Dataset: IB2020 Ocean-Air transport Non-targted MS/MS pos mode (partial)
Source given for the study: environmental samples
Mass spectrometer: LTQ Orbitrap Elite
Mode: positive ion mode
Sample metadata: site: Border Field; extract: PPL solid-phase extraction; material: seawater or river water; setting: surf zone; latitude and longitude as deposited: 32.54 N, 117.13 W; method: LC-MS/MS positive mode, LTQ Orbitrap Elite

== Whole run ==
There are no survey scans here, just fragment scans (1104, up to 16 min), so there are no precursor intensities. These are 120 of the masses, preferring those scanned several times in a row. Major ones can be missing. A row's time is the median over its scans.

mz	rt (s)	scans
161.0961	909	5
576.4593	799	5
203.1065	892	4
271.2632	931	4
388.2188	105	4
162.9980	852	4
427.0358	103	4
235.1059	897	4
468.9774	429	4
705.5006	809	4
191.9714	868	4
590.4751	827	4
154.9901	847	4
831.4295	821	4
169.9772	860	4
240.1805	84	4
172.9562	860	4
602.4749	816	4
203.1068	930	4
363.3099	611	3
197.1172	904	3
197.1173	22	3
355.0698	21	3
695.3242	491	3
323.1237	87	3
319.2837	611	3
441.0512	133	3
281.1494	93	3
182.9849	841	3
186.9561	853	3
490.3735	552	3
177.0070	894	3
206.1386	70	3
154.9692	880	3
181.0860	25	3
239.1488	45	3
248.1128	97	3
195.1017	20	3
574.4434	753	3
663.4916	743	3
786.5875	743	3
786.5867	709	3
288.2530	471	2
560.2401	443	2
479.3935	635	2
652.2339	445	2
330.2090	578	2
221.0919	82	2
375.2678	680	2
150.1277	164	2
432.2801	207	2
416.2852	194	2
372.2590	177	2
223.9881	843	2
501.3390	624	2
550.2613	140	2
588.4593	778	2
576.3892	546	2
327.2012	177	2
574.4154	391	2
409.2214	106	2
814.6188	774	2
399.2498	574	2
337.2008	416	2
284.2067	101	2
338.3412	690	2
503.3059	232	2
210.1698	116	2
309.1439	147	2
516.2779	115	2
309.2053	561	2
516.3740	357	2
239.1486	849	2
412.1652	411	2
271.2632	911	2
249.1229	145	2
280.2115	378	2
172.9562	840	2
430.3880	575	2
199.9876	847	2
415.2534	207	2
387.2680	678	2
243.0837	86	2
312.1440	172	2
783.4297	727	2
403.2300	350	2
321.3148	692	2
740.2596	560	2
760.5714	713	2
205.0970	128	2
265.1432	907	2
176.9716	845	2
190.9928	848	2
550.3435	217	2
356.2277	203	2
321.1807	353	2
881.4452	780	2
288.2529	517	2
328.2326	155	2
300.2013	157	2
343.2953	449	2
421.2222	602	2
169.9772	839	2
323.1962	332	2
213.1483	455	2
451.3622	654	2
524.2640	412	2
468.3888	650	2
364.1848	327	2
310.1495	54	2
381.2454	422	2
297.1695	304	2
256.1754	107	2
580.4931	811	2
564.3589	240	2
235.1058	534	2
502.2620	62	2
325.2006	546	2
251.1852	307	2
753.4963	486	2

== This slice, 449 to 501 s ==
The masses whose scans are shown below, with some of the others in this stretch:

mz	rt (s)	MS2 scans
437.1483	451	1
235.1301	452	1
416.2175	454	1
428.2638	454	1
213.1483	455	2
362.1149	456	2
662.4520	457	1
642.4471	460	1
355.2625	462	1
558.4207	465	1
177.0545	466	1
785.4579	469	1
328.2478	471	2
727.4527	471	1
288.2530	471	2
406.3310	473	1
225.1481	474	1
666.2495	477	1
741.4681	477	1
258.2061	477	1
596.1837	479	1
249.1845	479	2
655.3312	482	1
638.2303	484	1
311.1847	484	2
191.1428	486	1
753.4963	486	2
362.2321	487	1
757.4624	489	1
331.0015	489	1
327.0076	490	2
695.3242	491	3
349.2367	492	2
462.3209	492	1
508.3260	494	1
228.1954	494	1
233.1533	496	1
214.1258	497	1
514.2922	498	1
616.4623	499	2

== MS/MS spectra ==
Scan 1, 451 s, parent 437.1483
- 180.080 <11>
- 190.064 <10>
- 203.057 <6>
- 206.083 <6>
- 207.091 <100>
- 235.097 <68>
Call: [M+H]+, C22H21ClN6O2, CCCCc1nc(Cl)c(C(=O)O)n1Cc1ccc(-c2ccccc2-c2nn[nH]n2)cc1, Losartan carboxylic acid [level 2].
Peak formulas, by exact mass:
  235.097: C14H11N4+
  207.091: C14H11N2+
  203.057: C8H12ClN2O2+
  190.064: C14H8N+
  180.080: C13H10N+

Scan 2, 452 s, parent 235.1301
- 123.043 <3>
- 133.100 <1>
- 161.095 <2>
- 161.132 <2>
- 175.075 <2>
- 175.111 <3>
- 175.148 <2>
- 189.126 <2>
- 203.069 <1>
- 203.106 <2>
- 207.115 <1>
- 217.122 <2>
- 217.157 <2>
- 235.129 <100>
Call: Best ion formula, uncertain: C12H20NaO3+.

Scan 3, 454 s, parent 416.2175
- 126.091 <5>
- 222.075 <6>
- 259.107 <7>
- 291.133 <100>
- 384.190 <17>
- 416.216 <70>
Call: C22H30N3O5+; most likely C22H29N3O5 as [M+H]+. No structure assigned.
Peak formulas, by exact mass:
  416.216: C22H30N3O5+ (precursor)
  384.190: C21H26N3O4+ loss of CH4O
  291.133: C15H19N2O4+ loss of C7H11NO
  259.107: C14H15N2O3+ loss of C8H15NO2
  222.075: C11H12NO4+ loss of C11H18N2O
  126.091: C7H12NO+

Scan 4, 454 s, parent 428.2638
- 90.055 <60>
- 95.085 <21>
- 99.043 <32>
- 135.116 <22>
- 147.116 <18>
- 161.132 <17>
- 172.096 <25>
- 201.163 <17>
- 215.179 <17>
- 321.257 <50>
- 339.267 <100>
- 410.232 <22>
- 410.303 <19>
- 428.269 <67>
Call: Best ion formula, uncertain: C22H38NO7+. This scan alone may not settle the call.
Peak formulas, by exact mass:
  215.179: C16H23+
  201.163: C15H21+
  172.096: C8H14NO3+
  161.132: C12H17+
  147.116: C11H15+
  135.116: C10H15+
  99.043: C5H7O2+
  95.085: C7H11+
  90.055: C3H8NO2+

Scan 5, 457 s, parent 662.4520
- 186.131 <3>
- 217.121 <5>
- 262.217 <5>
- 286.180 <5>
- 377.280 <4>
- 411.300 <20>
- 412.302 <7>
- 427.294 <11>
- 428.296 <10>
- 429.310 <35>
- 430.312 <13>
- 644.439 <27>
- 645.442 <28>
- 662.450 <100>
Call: Best ion formula, uncertain: C40H60N3O5+.
Peak formulas, by exact mass:
  662.450: C40H60N3O5+ (precursor)
  644.439: C40H58N3O4+ loss of H2O
  429.310: C26H41N2O3+
  427.294: C26H39N2O3+
  411.300: C26H39N2O2+
  377.280: C22H37N2O3+
  286.180: C18H24NO2+
  217.121: C14H17O2+

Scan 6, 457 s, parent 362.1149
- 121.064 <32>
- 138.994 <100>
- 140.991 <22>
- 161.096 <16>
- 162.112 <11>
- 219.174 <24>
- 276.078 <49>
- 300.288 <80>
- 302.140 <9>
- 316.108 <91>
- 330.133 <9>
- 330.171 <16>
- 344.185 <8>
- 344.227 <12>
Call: bezafibrate, CC(C)(Oc1ccc(CCNC(=O)c2ccc(Cl)cc2)cc1)C(=O)O or a close isomer (C19H20ClNO4, [M+H]+).
Chance of each structure for C19H20ClNO4 [M+H]+:
  bezafibrate, CC(C)(Oc1ccc(CCNC(=O)c2ccc(Cl)cc2)cc1)C(=O)O: 0.33
  none of these: 0.67
Peak formulas, by exact mass:
  316.108: C18H19ClNO2+ loss of CH2O2
  276.078: C15H15ClNO2+ loss of C4H6O2
  162.112: C7H16NO3+
  161.096: C11H13O+
  138.994: C7H4ClO+
  121.064: C8H9O+

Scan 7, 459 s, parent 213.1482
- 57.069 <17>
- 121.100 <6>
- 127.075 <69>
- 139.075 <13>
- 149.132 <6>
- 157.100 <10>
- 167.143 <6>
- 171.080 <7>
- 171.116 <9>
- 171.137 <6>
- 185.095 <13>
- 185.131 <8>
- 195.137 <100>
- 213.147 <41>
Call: Composition C12H21O3+; not identified further.
Peak formulas, by exact mass:
  213.147: C12H21O3+ (precursor)
  195.137: C12H19O2+ loss of H2O
  171.137: C10H19O2+ loss of C2H2O
  167.143: C11H19O+ loss of CH2O2
  149.132: C11H17+ loss of CH2O2 + H2O
  139.075: C8H11O2+ loss of C4H10O
  127.075: C7H11O2+ loss of C5H10O
  121.100: C9H13+ loss of C3H8O3
  57.069: C4H9+ loss of C8H12O3

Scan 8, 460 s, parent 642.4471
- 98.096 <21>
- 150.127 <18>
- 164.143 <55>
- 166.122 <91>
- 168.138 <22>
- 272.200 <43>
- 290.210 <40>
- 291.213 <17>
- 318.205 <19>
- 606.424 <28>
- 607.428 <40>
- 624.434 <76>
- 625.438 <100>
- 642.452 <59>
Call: Mass differences fit H2O to 624.434, 2 H2O to 606.424. Low-mass fragments fit 168.138 C10H18NO+, 166.122 C10H16NO+, 164.143 C11H18N+, 150.127 C10H16N+, 98.096 C6H12N+.

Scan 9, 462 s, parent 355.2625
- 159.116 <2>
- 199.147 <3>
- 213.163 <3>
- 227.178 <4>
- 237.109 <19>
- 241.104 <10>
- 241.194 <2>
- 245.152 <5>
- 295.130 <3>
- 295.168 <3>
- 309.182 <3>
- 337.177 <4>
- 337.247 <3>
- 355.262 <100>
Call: C24H35O2+; most likely C24H38O4 as [M+H-2H2O]+. No structure assigned.

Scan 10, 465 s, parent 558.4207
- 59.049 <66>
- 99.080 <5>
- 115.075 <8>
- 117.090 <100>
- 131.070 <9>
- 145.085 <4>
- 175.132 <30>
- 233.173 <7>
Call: C27H56O10, seen as [M+NH4]+; assigned to PPG (9), CC(O)COC(C)COC(C)COC(C)COC(C)COC(C)COC(C)COC(C)COC(C)CO. Likely class: Organooxygen compounds.
Chance of each structure for C27H56O10 [M+NH4]+:
  PPG (9), CC(O)COC(C)COC(C)COC(C)COC(C)COC(C)COC(C)COC(C)COC(C)CO: 0.94
  none of these: 0.06
Peak formulas, by exact mass:
  233.173: C12H25O4+
  175.132: C9H19O3+
  145.085: C7H13O3+
  131.070: C6H11O3+
  117.090: C6H13O2+
  115.075: C6H11O2+
  99.080: C6H11O+
  59.049: C3H7O+

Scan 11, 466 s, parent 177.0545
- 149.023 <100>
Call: Composition C10H9O3+; not identified further.
Peak formulas, by exact mass:
  149.023: C8H5O3+ loss of C2H4

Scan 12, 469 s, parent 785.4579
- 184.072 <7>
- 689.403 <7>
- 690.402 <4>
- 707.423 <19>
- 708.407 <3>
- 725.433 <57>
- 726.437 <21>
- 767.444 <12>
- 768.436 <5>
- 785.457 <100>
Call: Mass differences fit H2O to 767.444, C2H4O2 to 725.433.

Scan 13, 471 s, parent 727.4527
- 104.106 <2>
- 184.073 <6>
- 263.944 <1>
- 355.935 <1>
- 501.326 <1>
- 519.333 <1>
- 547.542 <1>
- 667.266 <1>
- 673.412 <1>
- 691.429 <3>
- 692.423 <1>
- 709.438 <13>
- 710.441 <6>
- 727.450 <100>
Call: Mass differences fit H2O to 709.438, 2 H2O to 691.429. Low-mass fragments fit 104.106 C5H14NO+.

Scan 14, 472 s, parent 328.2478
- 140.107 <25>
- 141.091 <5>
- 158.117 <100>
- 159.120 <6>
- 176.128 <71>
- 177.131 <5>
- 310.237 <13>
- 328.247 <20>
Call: C18H33NO4, [M+H]+, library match (level 2). SMILES CC(C)CC1NC(=O)CCCCCCCC(C)OC(=O)CC1O.
Peak formulas, by exact mass:
  328.247: C18H34NO4+ (precursor)
  310.237: C18H32NO3+ loss of H2O
  176.128: C8H18NO3+ loss of C10H16O
  158.117: C8H16NO2+ loss of C10H18O2
  140.107: C8H14NO+ loss of C10H20O3

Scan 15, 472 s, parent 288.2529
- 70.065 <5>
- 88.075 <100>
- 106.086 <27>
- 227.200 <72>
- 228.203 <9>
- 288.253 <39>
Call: [M+H]+ of C16H33NO3; a weak lead is Lauryl diethanolamide, CCCCCCCCCCCC(=O)N(CCO)CCO or something close to it. Likely class: Fatty Acyls.
Peak formulas, by exact mass:
  288.253: C16H34NO3+ (precursor)
  227.200: C14H27O2+ loss of C2H7NO
  106.086: C4H12NO2+ loss of C12H22O
  88.075: C4H10NO+
  70.065: C4H8N+

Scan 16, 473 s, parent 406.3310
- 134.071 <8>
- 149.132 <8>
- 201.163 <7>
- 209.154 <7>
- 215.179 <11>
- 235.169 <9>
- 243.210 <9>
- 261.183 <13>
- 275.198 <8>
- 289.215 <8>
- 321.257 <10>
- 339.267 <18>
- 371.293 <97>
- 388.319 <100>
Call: C25H44NO3+; most likely C25H43NO3 as [M+H]+. No structure assigned.
Chance of each structure for C25H43NO3 [M+H]+:
  COC(=O)CCC(C)C1CCC2C3CCC4CC(N)CCC4(C)C3CC(O)C12C (in silico): 0.11
  COC(=O)CCC(C)C1CCC2C3C(O)CC4CC(N)CCC4(C)C3CCC12C: 0.04
  COC(=O)CCC(C)C1CCC2C3CCC4CC(O)CCC4(C)C3CC(N)C12C: 0.03
  none of these: 0.82
Peak formulas, by exact mass:
  388.319: C25H42NO2+ loss of H2O
  371.293: C25H39O2+ loss of H2O + NH3
  339.267: C24H35O+
  321.257: C24H33+
  289.215: C19H29O2+ loss of C6H15NO
  275.198: C18H27O2+ loss of C7H17NO
  261.183: C17H25O2+ loss of C8H19NO
  243.210: C18H27+ loss of C7H17NO3
  235.169: C15H23O2+ loss of C10H21NO
  215.179: C16H23+ loss of C9H21NO3
  209.154: C13H21O2+ loss of C12H23NO
  201.163: C15H21+
  149.132: C11H17+

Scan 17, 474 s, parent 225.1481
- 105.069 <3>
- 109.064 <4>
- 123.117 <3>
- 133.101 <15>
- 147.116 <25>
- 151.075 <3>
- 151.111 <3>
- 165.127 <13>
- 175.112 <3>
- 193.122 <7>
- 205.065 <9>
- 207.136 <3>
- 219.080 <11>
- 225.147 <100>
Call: C13H21O3+; most likely C13H20O3 as [M+H]+. No structure assigned.
Chance of each structure for C13H20O3 [M+H]+:
  Methyl jasmonate, CCC=CCC1C(=O)CCC1CC(=O)OC: 0.27
  CCC=CCC12OC1CCC2CC(=O)OC: 0.05
  none of these: 0.68
Peak formulas, by exact mass:
  225.147: C13H21O3+ (precursor)
  207.136: C13H19O2+ loss of H2O
  193.122: C12H17O2+ loss of CH4O
  175.112: C12H15O+
  165.127: C11H17O+ loss of C2H4O2
  151.111: C10H15O+ loss of C3H6O2
  151.075: C9H11O2+ loss of C4H10O
  147.116: C11H15+ loss of C2H6O3
  133.101: C10H13+ loss of C3H8O3
  123.117: C9H15+ loss of C4H6O3
  109.064: C7H9O+ loss of C6H12O2
  105.069: C8H9+ loss of C5H12O3

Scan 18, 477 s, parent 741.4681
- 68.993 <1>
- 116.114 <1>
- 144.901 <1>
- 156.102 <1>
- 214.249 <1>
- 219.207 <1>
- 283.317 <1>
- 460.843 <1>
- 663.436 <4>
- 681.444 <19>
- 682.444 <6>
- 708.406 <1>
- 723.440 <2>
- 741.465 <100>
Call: Mass differences fit C2H4O2 to 681.444. Low-mass fragments fit 156.102 C8H14NO2+.

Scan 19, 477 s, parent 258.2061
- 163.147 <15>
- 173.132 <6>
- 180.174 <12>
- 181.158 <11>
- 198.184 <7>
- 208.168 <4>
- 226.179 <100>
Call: C14H28NO3+; most likely C14H27NO3 as [M+H]+. No structure assigned.
Chance of each structure for C14H27NO3 [M+H]+:
  COC(=O)CCCCCCCCCCCC(N)=O (in silico): 0.08
  14-amino-14-oxotetradecanoic acid, NC(=O)CCCCCCCCCCCCC(=O)O (in silico): 0.03
  none of these: 0.89
Peak formulas, by exact mass:
  226.179: C13H24NO2+ loss of CH4O
  208.168: C13H22NO+
  198.184: C12H24NO+ loss of C2H4O2
  181.158: C12H21O+ loss of C2H7NO2
  180.174: C12H22N+ loss of C2H6O3
  173.132: C13H17+
  163.147: C12H19+

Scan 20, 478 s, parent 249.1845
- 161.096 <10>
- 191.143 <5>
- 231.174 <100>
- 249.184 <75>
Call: C16H25O2+; most likely C16H24O2 as [M+H]+. No structure assigned.
Chance of each structure for C16H24O2 [M+H]+:
  CC1=C2CC3CC(CO)C(C)C2(CC1=O)C3(C)C: 0.13
  CCCC1CCC2=C(CCC3(C)C2=CCC3O)O1: 0.08
  CC1(C)CCCC2(C)C1=CC(=O)C1(C)OCCC21: 0.04
  none of these: 0.75
Peak formulas, by exact mass:
  249.184: C16H25O2+ (precursor)
  231.174: C16H23O+ loss of H2O
  191.143: C13H19O+ loss of C3H6O
  161.096: C11H13O+ loss of C5H12O

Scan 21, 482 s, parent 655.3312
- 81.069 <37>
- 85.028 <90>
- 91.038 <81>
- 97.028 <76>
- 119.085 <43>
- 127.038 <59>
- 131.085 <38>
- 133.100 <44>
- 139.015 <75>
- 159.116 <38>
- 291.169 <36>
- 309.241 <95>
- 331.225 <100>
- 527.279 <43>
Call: Best ion formula, uncertain: C33H51O13+.
Peak formulas, by exact mass:
  331.225: C21H31O3+
  309.241: C19H33O3+
  159.116: C12H15+
  133.100: C10H13+
  131.085: C10H11+
  127.038: C6H7O3+
  119.085: C9H11+
  97.028: C5H5O2+
  91.038: C3H7O3+
  85.028: C4H5O2+
  81.069: C6H9+

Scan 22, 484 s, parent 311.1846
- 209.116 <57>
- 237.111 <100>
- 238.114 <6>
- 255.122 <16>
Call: C17H27O5+; most likely C17H26O5 as [M+H]+. No structure assigned.
Peak formulas, by exact mass:
  255.122: C13H19O5+ loss of C4H8
  237.111: C13H17O4+ loss of C4H10O
  209.116: C12H17O3+ loss of C5H10O2

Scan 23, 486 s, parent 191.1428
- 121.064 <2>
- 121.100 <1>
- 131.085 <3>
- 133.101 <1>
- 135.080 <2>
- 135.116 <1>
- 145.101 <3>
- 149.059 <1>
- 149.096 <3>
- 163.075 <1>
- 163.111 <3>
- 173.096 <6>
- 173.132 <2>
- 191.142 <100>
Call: Composition C13H19O+; not identified further.
Peak formulas, by exact mass:
  191.142: C13H19O+ (precursor)
  173.132: C13H17+ loss of H2O
  163.111: C11H15O+ loss of C2H4
  149.096: C10H13O+ loss of C3H6
  145.101: C11H13+ loss of C2H6O
  135.116: C10H15+ loss of C3H4O
  135.080: C9H11O+ loss of C4H8
  133.101: C10H13+ loss of C3H6O
  131.085: C10H11+ loss of C3H8O
  121.100: C9H13+ loss of C4H6O
  121.064: C8H9O+ loss of C5H10

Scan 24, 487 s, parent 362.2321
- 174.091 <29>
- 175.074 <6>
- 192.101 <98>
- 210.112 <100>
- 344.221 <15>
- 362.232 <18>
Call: C21H32NO4+; most likely C21H31NO4 as [M+H]+. No structure assigned.
Peak formulas, by exact mass:
  362.232: C21H32NO4+ (precursor)
  344.221: C21H30NO3+ loss of H2O
  210.112: C11H16NO3+ loss of C10H16O
  192.101: C11H14NO2+ loss of C10H18O2
  175.074: C11H11O2+ loss of C10H21NO2
  174.091: C11H12NO+ loss of C10H20O3

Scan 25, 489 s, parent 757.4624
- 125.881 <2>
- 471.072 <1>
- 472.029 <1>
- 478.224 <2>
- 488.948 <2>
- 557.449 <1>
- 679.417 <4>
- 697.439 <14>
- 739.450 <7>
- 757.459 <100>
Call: Best ion formula, uncertain: C42H65N2O10+. This scan alone may not settle the call.
Peak formulas, by exact mass:
  757.459: C42H65N2O10+ (precursor)
  739.450: C42H63N2O9+ loss of H2O
  697.439: C40H61N2O8+ loss of C2H4O2
  679.417: C41H59O8+ loss of CH6N2O2

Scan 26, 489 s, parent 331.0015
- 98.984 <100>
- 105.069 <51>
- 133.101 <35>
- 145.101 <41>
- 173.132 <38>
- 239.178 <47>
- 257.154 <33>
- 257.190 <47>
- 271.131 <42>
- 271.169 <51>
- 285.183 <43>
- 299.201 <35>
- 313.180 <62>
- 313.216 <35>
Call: Low-mass fragments fit 105.069 C8H9+.

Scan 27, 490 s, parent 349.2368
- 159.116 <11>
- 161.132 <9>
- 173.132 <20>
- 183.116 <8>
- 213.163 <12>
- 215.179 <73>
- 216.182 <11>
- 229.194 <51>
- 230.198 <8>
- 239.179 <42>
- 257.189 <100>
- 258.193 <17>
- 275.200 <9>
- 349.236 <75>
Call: C21H33O4+; most likely C21H32O4 as [M+H]+. No structure assigned.
Peak formulas, by exact mass:
  349.236: C21H33O4+ (precursor)
  275.200: C18H27O2+ loss of C3H6O2
  257.189: C18H25O+ loss of C3H8O3
  239.179: C18H23+
  229.194: C17H25+ loss of C4H8O4
  215.179: C16H23+ loss of C5H10O4
  213.163: C16H21+ loss of C5H12O4
  183.116: C14H15+
  173.132: C13H17+ loss of C8H16O4
  161.132: C12H17+ loss of C9H16O4
  159.116: C12H15+ loss of C9H18O4

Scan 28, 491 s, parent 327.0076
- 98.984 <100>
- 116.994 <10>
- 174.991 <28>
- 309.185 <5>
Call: C9H19Cl3O4P+; most likely C9H18Cl3O4P as [M+H]+. No structure assigned.

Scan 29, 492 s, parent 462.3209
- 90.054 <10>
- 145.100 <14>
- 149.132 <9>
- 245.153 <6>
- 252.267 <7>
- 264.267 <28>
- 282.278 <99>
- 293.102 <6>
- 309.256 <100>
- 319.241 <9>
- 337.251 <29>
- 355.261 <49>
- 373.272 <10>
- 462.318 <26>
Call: C27H44NO5+; most likely C27H43NO5 as [M+H]+. No structure assigned.
Peak formulas, by exact mass:
  462.318: C27H44NO5+ (precursor)
  373.272: C24H37O3+ loss of C3H7NO2
  355.261: C24H35O2+ loss of C3H9NO3
  337.251: C24H33O+
  319.241: C24H31+
  309.256: C23H33+ loss of C4H11NO5
  282.278: C18H36NO+ loss of C9H8O4
  264.267: C18H34N+ loss of C9H10O5
  252.267: C17H34N+
  245.153: C16H21O2+
  149.132: C11H17+
  145.100: C11H13+
  90.054: C3H8NO2+

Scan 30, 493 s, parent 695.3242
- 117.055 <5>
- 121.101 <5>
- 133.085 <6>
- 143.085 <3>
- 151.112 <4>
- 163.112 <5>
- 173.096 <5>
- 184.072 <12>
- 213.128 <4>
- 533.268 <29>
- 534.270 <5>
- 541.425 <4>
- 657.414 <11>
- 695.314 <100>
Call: Mass differences fit C6H10O5 to 533.268. Low-mass fragments fit 143.085 C11H11+, 133.085 C6H13O3+.

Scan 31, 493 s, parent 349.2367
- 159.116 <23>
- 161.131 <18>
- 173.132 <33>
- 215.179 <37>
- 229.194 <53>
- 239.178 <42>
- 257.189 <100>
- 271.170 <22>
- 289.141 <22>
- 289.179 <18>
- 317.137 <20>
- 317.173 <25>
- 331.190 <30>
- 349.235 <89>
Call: Composition C21H33O4+; not identified further.
Peak formulas, by exact mass:
  349.235: C21H33O4+ (precursor)
  289.179: C18H25O3+ loss of C3H8O
  257.189: C18H25O+ loss of C3H8O3
  239.178: C18H23+
  229.194: C17H25+ loss of C4H8O4
  215.179: C16H23+ loss of C5H10O4
  173.132: C13H17+ loss of C8H16O4
  161.131: C12H17+ loss of C9H16O4
  159.116: C12H15+ loss of C9H18O4

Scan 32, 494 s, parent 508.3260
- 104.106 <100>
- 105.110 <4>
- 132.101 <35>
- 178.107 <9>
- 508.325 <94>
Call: [M+H]+ of C28H45NO7; probably CCC=CCC=CCC=CCC=CCC=CCC(=O)OCC(O)COC(OCC[N+](C)(C)C)C(=O)[O-] or a near isomer.
Peak formulas, by exact mass:
  508.325: C28H46NO7+ (precursor)
  178.107: C7H16NO4+
  132.101: C6H14NO2+
  104.106: C5H14NO+

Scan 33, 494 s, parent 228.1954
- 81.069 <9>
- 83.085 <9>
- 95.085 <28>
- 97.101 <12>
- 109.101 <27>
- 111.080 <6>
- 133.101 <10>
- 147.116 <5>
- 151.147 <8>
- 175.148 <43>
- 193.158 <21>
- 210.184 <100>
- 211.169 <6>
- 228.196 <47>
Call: Composition C13H26NO2+; not identified further.
Peak formulas, by exact mass:
  228.196: C13H26NO2+ (precursor)
  211.169: C13H23O2+ loss of NH3
  210.184: C13H24NO+ loss of H2O
  193.158: C13H21O+ loss of H2O + NH3
  175.148: C13H19+ loss of 2 H2O + NH3
  151.147: C11H19+ loss of C2H7NO2
  147.116: C11H15+
  133.101: C10H13+
  111.080: C7H11O+ loss of C6H15NO
  109.101: C8H13+ loss of C5H13NO2
  97.101: C7H13+ loss of C6H13NO2
  95.085: C7H11+ loss of C6H15NO2
  83.085: C6H11+ loss of C7H15NO2
  81.069: C6H9+ loss of C7H17NO2

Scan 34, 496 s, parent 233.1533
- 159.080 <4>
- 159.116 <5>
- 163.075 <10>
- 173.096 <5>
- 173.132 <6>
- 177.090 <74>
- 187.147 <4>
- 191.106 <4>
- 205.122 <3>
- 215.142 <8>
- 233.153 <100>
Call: Composition C15H21O2+; not identified further.
Peak formulas, by exact mass:
  233.153: C15H21O2+ (precursor)
  215.142: C15H19O+ loss of H2O
  205.122: C13H17O2+ loss of C2H4
  191.106: C12H15O2+ loss of C3H6
  187.147: C14H19+ loss of CH2O2
  177.090: C11H13O2+ loss of C4H8
  173.132: C13H17+ loss of C2H4O2
  173.096: C12H13O+ loss of C3H8O
  163.075: C10H11O2+ loss of C5H10
  159.116: C12H15+ loss of C3H6O2
  159.080: C11H11O+ loss of C4H10O

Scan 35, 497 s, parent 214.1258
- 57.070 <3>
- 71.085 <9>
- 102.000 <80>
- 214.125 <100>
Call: C11H19NOS, seen as [M+H]+; assigned to Octhilinone, CCCCCCCCn1sccc1=O.
Chance of each structure for C11H19NOS [M+H]+:
  Octhilinone, CCCCCCCCn1sccc1=O: 0.97
  none of these: 0.03
Peak formulas, by exact mass:
  214.125: C11H20NOS+ (precursor)
  102.000: C3H4NOS+ loss of C8H16
  71.085: C5H11+ loss of C6H9NOS
  57.070: C4H9+ loss of C7H11NOS

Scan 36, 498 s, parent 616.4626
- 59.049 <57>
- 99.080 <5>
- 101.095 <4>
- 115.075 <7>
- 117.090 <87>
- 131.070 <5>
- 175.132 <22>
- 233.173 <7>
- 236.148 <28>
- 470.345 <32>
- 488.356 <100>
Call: Composition C30H66NO11+; not identified further.
Peak formulas, by exact mass:
  236.148: C10H22NO5+
  233.173: C12H25O4+
  175.132: C9H19O3+
  131.070: C6H11O3+
  117.090: C6H13O2+
  115.075: C6H11O2+
  101.095: C6H13O+
  99.080: C6H11O+
  59.049: C3H7O+

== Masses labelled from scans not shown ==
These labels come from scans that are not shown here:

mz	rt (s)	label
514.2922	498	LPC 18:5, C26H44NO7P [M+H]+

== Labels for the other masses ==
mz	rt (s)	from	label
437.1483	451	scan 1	putatively Losartan carboxylic acid, C22H21ClN6O2 [M+H]+
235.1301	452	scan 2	tentatively C12H20NaO3+
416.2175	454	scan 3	probably C22H29N3O5 [M+H]+
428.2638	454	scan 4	tentatively C22H38NO7+
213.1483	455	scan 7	C12H21O3+
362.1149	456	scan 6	bezafibrate or an isomer, C19H20ClNO4 [M+H]+
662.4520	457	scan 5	tentatively C40H60N3O5+
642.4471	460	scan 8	unknown
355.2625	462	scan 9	probably C24H38O4 [M+H-2H2O]+
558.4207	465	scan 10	PPG (9), C27H56O10 [M+NH4]+, usually a lab contaminant
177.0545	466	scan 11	C10H9O3+
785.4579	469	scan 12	unknown
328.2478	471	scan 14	putatively CC(C)CC1NC(=O)CCCCCCCC(C)OC(=O)CC1O, C18H33NO4 [M+H]+
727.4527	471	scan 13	unknown
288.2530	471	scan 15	tentatively Lauryl diethanolamide or an isomer, C16H33NO3 [M+H]+, usually a lab contaminant
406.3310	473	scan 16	probably C25H43NO3 [M+H]+
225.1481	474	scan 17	probably C13H20O3 [M+H]+
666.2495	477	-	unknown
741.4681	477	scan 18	unknown
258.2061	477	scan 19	probably C14H27NO3 [M+H]+
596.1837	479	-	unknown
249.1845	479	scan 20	probably C16H24O2 [M+H]+
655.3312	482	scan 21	tentatively C33H51O13+
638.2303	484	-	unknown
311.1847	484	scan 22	probably C17H26O5 [M+H]+
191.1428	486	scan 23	C13H19O+
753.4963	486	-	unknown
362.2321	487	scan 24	probably C21H31NO4 [M+H]+
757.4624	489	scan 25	tentatively C42H65N2O10+
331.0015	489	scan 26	unknown
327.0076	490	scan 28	probably C9H18Cl3O4P [M+H]+
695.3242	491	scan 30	unknown
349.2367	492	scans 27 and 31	probably C21H32O4 [M+H]+
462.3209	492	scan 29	probably C27H43NO5 [M+H]+
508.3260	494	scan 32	likely CCC=CCC=CCC=CCC=CCC=CCC(=O)OCC(O)COC(OCC[N+](C)(C)C)C(=O)[O-] or an isomer, C28H45NO7 [M+H]+
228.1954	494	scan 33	C13H26NO2+
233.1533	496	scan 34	C15H21O2+
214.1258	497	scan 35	Octhilinone, C11H19NOS [M+H]+, usually a lab contaminant
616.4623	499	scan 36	C30H66NO11+